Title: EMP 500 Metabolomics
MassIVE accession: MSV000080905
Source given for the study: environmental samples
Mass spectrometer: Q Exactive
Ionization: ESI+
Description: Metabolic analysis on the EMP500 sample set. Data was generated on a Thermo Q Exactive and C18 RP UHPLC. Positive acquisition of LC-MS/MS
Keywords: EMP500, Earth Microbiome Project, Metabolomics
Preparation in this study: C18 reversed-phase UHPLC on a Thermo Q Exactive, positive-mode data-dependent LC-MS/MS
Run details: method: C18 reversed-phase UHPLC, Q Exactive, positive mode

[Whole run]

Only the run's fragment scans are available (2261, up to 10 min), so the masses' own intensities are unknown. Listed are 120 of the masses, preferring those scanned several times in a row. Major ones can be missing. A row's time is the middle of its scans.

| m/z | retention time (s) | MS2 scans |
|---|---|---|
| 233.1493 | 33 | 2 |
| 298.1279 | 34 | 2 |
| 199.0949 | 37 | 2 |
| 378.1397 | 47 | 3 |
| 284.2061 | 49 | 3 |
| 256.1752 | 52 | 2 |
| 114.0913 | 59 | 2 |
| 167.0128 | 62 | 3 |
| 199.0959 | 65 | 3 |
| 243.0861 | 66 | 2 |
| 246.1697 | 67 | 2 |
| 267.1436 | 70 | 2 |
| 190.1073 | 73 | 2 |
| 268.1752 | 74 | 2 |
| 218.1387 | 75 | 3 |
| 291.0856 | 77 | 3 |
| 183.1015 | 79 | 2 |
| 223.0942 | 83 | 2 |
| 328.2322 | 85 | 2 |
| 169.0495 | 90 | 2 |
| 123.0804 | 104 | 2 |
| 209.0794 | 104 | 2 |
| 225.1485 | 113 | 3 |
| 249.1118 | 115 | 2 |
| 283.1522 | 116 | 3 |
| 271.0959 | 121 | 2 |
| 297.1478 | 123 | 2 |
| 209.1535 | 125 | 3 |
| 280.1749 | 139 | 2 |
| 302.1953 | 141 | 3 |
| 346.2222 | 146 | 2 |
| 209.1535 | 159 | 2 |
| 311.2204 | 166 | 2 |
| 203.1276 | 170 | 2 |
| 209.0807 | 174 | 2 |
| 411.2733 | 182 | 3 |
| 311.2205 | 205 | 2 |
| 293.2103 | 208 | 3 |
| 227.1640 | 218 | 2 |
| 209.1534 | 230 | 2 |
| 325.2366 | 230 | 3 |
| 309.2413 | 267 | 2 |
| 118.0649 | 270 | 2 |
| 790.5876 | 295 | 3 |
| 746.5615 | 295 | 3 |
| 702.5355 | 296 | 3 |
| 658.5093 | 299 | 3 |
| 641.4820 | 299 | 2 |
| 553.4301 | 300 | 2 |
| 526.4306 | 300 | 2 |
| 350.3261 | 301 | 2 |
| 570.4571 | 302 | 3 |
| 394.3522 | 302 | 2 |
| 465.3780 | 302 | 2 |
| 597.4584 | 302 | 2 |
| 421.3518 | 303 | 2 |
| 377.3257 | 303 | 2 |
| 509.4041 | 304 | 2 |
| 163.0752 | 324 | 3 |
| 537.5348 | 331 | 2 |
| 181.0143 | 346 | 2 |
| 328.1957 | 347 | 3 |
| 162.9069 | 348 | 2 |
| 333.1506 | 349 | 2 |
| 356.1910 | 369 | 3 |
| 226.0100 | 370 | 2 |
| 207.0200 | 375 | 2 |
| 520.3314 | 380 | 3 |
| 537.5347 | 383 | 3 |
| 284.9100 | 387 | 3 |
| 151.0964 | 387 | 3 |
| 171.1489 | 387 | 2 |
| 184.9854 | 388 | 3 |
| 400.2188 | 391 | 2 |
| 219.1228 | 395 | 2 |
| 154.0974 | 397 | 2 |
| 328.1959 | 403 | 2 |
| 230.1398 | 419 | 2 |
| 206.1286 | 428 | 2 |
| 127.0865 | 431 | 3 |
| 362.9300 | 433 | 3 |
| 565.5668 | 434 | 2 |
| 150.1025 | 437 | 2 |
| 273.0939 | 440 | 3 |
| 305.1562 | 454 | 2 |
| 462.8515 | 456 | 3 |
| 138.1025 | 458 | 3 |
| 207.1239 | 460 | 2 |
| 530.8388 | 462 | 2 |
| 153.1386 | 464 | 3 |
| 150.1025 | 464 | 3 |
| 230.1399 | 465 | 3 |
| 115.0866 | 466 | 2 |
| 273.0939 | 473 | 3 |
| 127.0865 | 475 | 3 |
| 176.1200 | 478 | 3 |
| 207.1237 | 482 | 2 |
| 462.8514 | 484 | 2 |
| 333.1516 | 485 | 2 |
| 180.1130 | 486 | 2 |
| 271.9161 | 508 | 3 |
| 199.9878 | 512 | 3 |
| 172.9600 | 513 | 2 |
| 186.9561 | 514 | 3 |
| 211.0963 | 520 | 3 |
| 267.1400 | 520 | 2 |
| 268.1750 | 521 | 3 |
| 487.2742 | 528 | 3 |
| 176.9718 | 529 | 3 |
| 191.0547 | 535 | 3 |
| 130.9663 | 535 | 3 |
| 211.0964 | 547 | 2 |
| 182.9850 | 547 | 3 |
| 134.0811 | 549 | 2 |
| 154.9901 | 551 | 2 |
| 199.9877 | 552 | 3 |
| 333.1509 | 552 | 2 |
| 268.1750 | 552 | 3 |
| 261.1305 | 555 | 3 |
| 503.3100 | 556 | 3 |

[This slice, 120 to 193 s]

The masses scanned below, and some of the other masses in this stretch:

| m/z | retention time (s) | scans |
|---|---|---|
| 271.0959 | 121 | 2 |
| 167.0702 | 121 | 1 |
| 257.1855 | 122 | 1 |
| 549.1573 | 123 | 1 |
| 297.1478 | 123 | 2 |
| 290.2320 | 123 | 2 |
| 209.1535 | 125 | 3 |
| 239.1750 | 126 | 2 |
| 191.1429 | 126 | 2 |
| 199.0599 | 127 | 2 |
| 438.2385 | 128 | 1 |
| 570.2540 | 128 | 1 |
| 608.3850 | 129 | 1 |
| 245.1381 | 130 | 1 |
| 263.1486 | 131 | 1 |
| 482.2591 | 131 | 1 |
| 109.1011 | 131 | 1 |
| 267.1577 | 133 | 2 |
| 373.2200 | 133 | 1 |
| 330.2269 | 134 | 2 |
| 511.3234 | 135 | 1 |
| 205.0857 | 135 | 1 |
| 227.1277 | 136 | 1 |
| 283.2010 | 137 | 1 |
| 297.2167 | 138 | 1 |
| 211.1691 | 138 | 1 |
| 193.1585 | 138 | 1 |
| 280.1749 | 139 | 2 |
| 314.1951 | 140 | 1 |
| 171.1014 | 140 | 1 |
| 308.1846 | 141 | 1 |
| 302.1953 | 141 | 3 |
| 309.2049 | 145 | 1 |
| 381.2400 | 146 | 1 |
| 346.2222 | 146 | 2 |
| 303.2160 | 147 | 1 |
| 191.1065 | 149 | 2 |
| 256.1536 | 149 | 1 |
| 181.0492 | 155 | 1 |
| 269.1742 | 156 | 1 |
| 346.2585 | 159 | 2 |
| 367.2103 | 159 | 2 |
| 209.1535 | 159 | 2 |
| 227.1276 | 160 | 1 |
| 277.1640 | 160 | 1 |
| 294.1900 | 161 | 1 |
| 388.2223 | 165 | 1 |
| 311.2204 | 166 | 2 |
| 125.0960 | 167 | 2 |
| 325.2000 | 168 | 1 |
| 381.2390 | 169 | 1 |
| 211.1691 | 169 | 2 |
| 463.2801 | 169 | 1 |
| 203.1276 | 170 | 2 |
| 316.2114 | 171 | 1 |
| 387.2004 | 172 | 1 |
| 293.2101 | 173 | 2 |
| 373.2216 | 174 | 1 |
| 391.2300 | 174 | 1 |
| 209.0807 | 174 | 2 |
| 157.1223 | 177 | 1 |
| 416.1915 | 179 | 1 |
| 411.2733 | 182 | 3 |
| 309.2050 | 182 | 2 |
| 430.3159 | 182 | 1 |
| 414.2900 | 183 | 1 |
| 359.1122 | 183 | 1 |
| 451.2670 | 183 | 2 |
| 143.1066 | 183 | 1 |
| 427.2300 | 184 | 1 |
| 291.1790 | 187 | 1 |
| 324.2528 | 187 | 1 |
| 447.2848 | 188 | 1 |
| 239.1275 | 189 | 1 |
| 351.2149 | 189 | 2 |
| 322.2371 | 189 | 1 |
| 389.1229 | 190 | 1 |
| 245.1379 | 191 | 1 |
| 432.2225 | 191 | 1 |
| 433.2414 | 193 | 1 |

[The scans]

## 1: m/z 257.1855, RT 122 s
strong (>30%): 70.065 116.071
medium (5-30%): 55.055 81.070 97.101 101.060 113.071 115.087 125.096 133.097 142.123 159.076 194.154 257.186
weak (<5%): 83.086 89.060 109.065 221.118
The ion is C13H25N2O3+. Confidence 1.00.

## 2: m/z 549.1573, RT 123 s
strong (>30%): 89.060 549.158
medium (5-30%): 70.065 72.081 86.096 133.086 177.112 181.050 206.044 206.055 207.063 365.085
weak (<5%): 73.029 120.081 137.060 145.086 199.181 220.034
By mass alone: 133.086 C6H13O3+, 89.060 C4H9O2+, 86.096 C5H12N+, 72.081 C4H10N+, 70.065 C4H8N+. Possible markers: 133.086 (polyethylene glycol unit), 89.060 (polyethylene glycol unit), 86.096 (leucine or isoleucine immonium).

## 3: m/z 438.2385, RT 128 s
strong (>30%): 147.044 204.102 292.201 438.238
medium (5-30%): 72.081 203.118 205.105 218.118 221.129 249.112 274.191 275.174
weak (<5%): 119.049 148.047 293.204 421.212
Level 3: C25H31N3O4 | [M+H]+ | Dicoumaroyl Spermidine or isomer | O=C(C=Cc1ccc(O)cc1)NCCCCNCCCNC(=O)C=Cc1ccc(O)cc1

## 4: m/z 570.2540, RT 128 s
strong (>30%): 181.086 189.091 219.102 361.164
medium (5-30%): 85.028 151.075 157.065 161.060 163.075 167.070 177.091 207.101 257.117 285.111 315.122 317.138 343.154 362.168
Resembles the [M+NH4]+ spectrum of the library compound (COc1ccc(C2Oc3c(OC)cc(CCCO)cc3C2COC2OC(CO)C(O)C(O)C2O)cc1OC, m/z 554.2596); the precursor differs by +O. Likely C27H36O12, observed as [M+NH4]+. Treat the relationship as a lead only.

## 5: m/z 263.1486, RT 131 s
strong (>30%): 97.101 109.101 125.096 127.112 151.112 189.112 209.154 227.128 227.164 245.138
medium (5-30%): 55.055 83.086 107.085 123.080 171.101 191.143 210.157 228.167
C12H23O6+; most likely C12H22O6 as [M+H]+. No structure assigned. Confidence 0.96.

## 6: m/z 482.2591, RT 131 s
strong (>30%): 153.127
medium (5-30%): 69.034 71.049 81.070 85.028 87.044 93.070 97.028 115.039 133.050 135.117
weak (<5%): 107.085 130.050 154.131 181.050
Level 3: related to the [M+NH4]+ ion of a known compound, CC(O)C=CC1C(C)CC(OC2OC(COC3OCC(O)(CO)C3O)C(O)C(O)C2O)CC1(C)C, with -C3H6 (-42.0470 Da). Likely C21H36O11, observed as [M+NH4]+. The link is tentative.

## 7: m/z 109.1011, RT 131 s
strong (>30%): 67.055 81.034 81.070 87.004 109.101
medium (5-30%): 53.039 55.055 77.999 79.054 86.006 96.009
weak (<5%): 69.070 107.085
The ion is C8H13+. Confidence 1.00.

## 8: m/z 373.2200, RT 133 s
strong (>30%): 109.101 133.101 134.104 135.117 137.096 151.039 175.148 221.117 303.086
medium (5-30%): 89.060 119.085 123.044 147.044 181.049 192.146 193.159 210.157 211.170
C19H33O7+; most likely C19H32O7 as [M+H]+. No structure assigned. Confidence 0.89.

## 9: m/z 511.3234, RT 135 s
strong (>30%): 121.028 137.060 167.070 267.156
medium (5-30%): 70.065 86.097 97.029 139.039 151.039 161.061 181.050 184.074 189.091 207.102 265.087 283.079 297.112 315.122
By mass alone: 139.039 C7H7O3+, 97.029 C5H5O2+, 86.097 C5H12N+, 70.065 C4H8N+.

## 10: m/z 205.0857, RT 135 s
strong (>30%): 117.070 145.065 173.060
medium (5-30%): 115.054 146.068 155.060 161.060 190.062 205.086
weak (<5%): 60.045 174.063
Level 3: related to the [M+H-H2O]+ ion of Sinapyl alcohol, COc1cc(C=CCO)cc(OC)c1O, with +C (+12.0000 Da). Ion formula C12H13O3+. The formula is firmer than the structure.

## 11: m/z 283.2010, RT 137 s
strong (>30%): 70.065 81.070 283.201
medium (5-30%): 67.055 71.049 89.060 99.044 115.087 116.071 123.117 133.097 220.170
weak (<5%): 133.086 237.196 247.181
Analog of FA 8:1 amide of ornithine; mass difference +26.0157, +C2H2. Ion C15H27N2O3+, neutral C15H26N2O3. The formula is firmer than the structure.

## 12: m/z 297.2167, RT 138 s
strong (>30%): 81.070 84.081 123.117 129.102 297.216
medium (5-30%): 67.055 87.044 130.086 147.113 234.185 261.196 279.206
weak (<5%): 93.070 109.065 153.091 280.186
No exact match. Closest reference: FA 8:2 amide of lysine ([M+H]+ 269.1860), shifted by +28.0313 (+C2H4). So [M+H]+ of C16H28N2O3. Suggests C2H4 more (chain two carbons longer, or two methyls). The formula is firmer than the structure.

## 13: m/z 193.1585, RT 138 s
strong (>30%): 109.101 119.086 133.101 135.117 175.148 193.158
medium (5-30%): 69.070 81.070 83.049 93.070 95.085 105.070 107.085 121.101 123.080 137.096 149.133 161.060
Level 3: related to the [M+H-2H2O]+ ion of 12-Hydroxy lauric acid, O=C(O)CCCCCCCCCCCO, with +C (+12.0000 Da). That gives C13H21O+. Treat the relationship as a lead only.

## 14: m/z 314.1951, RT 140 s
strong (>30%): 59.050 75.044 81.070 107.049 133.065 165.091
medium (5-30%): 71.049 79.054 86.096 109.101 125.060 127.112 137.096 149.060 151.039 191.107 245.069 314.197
Best ion formula, uncertain: C16H28NO5+. Confidence 0.81.

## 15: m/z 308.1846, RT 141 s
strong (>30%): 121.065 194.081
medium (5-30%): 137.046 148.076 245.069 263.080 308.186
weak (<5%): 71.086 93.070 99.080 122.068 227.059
C17H26NO4+; most likely C17H25NO4 as [M+H]+. No structure assigned. Confidence 0.95.
Candidates for C17H25NO4 [M+H]+, with the chance of each: CCCCCC(=O)CC(NCCc1ccc(O)cc1)C(=O)O (in silico) 17%; something else 83%

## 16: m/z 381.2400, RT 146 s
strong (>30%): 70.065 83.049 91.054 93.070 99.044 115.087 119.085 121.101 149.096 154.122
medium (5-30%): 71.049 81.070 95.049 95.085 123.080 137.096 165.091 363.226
Tentative formulas, best first: C17H37N2O5S+ 0.59. Top candidate: [M+H]+ of C17H36N2O5S. By mass alone: 119.085 C9H11+, 115.087 C5H11N2O+, 91.054 C7H7+, 83.049 C5H7O+, 70.065 C4H8N+. Possible markers: 91.054 (benzyl or tropylium), 70.065 (proline immonium).

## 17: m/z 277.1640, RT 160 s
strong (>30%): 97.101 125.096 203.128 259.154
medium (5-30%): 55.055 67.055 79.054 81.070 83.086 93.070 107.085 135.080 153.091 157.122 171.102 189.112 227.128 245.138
C13H25O6+; most likely C13H24O6 as [M+H]+. No structure assigned. Confidence 1.00.
Candidates for C13H24O6 [M+H]+, with the chance of each: 9-O-(2,3-dihydroxypropyl) 1-O-methyl nonanedioate, COC(=O)CCCCCCCC(=O)OCC(O)CO (in silico) 14%; something else 86%

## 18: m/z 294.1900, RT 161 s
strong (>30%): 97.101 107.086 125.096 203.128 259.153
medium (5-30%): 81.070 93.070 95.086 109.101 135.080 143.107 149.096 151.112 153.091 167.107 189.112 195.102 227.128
Appears at about the same time as scan 17, and together they fit one molecule, C13H24O6, as [M+H]+ there and [M+NH4]+ here. Probably MG 10:1;O2, C13H24O6, as [M+NH4]+. Confidence 0.74.

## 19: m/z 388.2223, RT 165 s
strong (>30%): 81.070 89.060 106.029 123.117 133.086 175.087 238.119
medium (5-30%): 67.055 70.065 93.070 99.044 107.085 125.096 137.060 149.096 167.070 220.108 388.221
Best ion formula, uncertain: C21H30N3O4+. This ion alone may not settle the call. Confidence 0.55.

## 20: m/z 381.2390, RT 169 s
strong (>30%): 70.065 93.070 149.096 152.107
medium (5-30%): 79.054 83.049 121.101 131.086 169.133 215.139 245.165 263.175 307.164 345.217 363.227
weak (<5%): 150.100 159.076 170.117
C20H33N2O5+; most likely C20H32N2O5 as [M+H]+. No structure assigned. Confidence 0.78.

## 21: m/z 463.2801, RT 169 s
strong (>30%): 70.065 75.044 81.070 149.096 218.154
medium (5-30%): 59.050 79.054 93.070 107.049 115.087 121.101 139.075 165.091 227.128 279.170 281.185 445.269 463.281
The ion is C25H39N2O6+. Confidence 0.97.

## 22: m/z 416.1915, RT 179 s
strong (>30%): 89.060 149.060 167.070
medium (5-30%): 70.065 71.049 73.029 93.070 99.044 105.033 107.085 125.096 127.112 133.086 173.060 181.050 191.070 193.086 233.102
C19H30NO9+; most likely C19H26O9 as [M+NH4]+. No structure assigned. Confidence 0.91. Class: Benzene and substituted derivatives.
Candidates for C19H26O9 [M+NH4]+, with the chance of each: O=C(CCC(=O)OCCOCCOC(=O)c1ccccc1)OCCOCCO (in silico) 11%; something else 89%

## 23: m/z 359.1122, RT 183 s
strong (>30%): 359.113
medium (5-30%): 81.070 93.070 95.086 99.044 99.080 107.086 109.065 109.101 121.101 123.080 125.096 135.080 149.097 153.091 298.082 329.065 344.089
C19H19O7+; most likely C19H18O7 as [M+H]+. No structure assigned. This scan alone may not settle the call. Confidence 0.77.
Candidates for C19H18O7 [M+H]+, with the chance of each: COc1cc(-c2cc(=O)c3c(O)c(C)c(O)cc3o2)cc(OC)c1OC 4%; COc1cc(OC)cc(-c2oc3cc(OC)cc(OC)c3c(=O)c2O)c1 3%; 3'-Hydroxy-4',5',7,8-tetramethoxyflavone, COc1cc(-c2cc(=O)c3ccc(OC)c(OC)c3o2)cc(O)c1OC 3%; something else 90%

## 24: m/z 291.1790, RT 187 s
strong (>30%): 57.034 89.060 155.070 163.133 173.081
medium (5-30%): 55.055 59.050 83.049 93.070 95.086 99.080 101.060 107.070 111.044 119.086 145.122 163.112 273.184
C14H27O6+; most likely C14H26O6 as [M+H]+. No structure assigned. Confidence 0.92.
Candidates for C14H26O6 [M+H]+, with the chance of each: 6-[2-(2-butoxyethoxy)ethoxy]-6-oxohexanoic acid, CCCCOCCOCCOC(=O)CCCCC(=O)O 46%; something else 54%

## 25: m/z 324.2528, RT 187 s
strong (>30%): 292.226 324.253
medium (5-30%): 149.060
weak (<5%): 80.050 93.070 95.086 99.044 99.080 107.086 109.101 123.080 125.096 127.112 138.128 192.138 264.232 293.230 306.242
The ion is C19H34NO3+. Confidence 0.98.

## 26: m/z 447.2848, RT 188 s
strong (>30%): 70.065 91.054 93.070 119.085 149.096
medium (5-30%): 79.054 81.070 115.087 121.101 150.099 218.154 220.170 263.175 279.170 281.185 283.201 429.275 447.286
The ion is C25H39N2O5+. Confidence 0.95.

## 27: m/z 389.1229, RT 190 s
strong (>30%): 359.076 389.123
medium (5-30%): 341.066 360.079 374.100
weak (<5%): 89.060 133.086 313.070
C20H21O8+; most likely C20H20O8 as [M+H]+. No structure assigned. Confidence 0.95.

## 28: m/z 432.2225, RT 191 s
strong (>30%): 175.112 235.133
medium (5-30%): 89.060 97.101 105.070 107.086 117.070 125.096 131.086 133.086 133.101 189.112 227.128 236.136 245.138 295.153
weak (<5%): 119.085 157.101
C20H34NO9+; most likely C20H30O9 as [M+NH4]+. No structure assigned. Confidence 0.94.

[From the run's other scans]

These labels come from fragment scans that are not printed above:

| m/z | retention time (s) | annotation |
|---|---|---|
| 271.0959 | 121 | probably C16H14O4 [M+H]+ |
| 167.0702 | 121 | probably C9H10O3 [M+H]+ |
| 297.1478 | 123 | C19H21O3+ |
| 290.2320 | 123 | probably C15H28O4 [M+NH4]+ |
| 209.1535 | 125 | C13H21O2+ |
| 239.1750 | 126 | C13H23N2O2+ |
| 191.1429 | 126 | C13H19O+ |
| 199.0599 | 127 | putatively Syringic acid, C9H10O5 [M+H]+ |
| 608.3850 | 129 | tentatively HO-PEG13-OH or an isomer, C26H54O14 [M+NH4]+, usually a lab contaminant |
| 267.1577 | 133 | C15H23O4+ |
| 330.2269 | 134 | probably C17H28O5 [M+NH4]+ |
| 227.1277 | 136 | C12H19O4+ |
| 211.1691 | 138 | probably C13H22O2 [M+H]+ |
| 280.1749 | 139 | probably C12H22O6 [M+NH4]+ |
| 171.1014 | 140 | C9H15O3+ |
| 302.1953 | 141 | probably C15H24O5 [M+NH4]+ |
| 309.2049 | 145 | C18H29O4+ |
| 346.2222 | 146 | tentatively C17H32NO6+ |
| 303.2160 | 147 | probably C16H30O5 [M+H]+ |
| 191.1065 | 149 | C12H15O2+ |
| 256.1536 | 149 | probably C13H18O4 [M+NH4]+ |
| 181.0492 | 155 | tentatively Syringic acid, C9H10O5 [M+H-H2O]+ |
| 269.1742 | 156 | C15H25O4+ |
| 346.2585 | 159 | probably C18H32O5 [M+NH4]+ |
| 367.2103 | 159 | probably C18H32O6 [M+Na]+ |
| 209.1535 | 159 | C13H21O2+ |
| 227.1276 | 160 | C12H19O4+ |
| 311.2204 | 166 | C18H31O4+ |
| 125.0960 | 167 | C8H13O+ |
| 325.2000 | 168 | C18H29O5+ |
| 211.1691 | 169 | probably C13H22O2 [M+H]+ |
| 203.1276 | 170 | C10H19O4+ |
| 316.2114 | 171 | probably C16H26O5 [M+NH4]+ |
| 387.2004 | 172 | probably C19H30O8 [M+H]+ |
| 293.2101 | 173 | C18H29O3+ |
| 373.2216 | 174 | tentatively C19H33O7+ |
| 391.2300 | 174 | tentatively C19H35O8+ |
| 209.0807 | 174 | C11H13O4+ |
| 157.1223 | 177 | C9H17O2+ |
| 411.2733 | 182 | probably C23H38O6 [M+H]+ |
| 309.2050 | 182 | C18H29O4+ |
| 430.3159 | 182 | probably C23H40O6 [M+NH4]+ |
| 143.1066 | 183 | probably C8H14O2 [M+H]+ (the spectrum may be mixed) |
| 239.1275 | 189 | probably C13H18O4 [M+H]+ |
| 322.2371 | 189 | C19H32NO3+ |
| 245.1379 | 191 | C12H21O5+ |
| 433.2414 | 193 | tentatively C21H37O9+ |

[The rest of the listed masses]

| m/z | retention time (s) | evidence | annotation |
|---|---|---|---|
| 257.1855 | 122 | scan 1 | C13H25N2O3+ |
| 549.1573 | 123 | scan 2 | no label |
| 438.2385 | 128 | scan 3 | tentatively Dicoumaroyl Spermidine or an isomer, C25H31N3O4 [M+H]+ |
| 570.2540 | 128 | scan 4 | probably C27H36O12 [M+NH4]+ |
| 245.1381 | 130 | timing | probably [M+H-H2O]+ of the molecule that gives 263.1486 (C12H22O6) |
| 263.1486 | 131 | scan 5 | probably C12H22O6 [M+H]+ |
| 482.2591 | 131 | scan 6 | probably C21H36O11 [M+NH4]+ |
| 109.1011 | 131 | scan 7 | C8H13+ |
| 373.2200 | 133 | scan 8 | probably C19H32O7 [M+H]+ |
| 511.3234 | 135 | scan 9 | no label |
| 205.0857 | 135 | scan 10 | C12H13O3+ |
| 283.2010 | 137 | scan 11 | C15H27N2O3+ |
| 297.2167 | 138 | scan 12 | probably C16H28N2O3 [M+H]+ |
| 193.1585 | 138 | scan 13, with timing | probably [M+H-H2O]+ of the molecule that gives 211.1691 (C13H22O2) |
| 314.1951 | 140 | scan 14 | tentatively C16H28NO5+ |
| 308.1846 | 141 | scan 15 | probably C17H25NO4 [M+H]+ |
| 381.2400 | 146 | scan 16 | no label |
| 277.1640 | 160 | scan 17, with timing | probably [M+H]+ of the molecule that gives 294.1900 (likely MG 10:1;O2) |
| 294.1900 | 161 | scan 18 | likely MG 10:1;O2, C13H24O6 [M+NH4]+ |
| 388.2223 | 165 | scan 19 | tentatively C21H30N3O4+ |
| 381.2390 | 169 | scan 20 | probably C20H32N2O5 [M+H]+ |
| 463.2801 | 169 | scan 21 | C25H39N2O6+ |
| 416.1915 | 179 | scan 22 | probably C19H26O9 [M+NH4]+ |
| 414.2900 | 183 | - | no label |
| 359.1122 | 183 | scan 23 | probably C19H18O7 [M+H]+ |
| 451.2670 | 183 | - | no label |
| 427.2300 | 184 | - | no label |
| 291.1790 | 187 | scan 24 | probably C14H26O6 [M+H]+ |
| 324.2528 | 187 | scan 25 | C19H34NO3+ |
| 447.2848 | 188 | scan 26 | C25H39N2O5+ |
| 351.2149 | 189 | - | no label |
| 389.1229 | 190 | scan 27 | probably C20H20O8 [M+H]+ |
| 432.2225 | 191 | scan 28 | probably C20H30O9 [M+NH4]+ |

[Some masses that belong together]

- At 131 s, 2 masses probably come from one molecule, C12H22O6: 263.1486 [M+H]+ and 245.1381 [M+H-H2O]+.
- At 138 s, 2 masses probably come from one molecule, C13H22O2: 211.1691 [M+H]+ and 193.1585 [M+H-H2O]+.
- At 161 s, 2 masses probably come from one molecule, likely MG 10:1;O2 (C13H24O6): 294.1900 [M+NH4]+ and 277.1640 [M+H]+.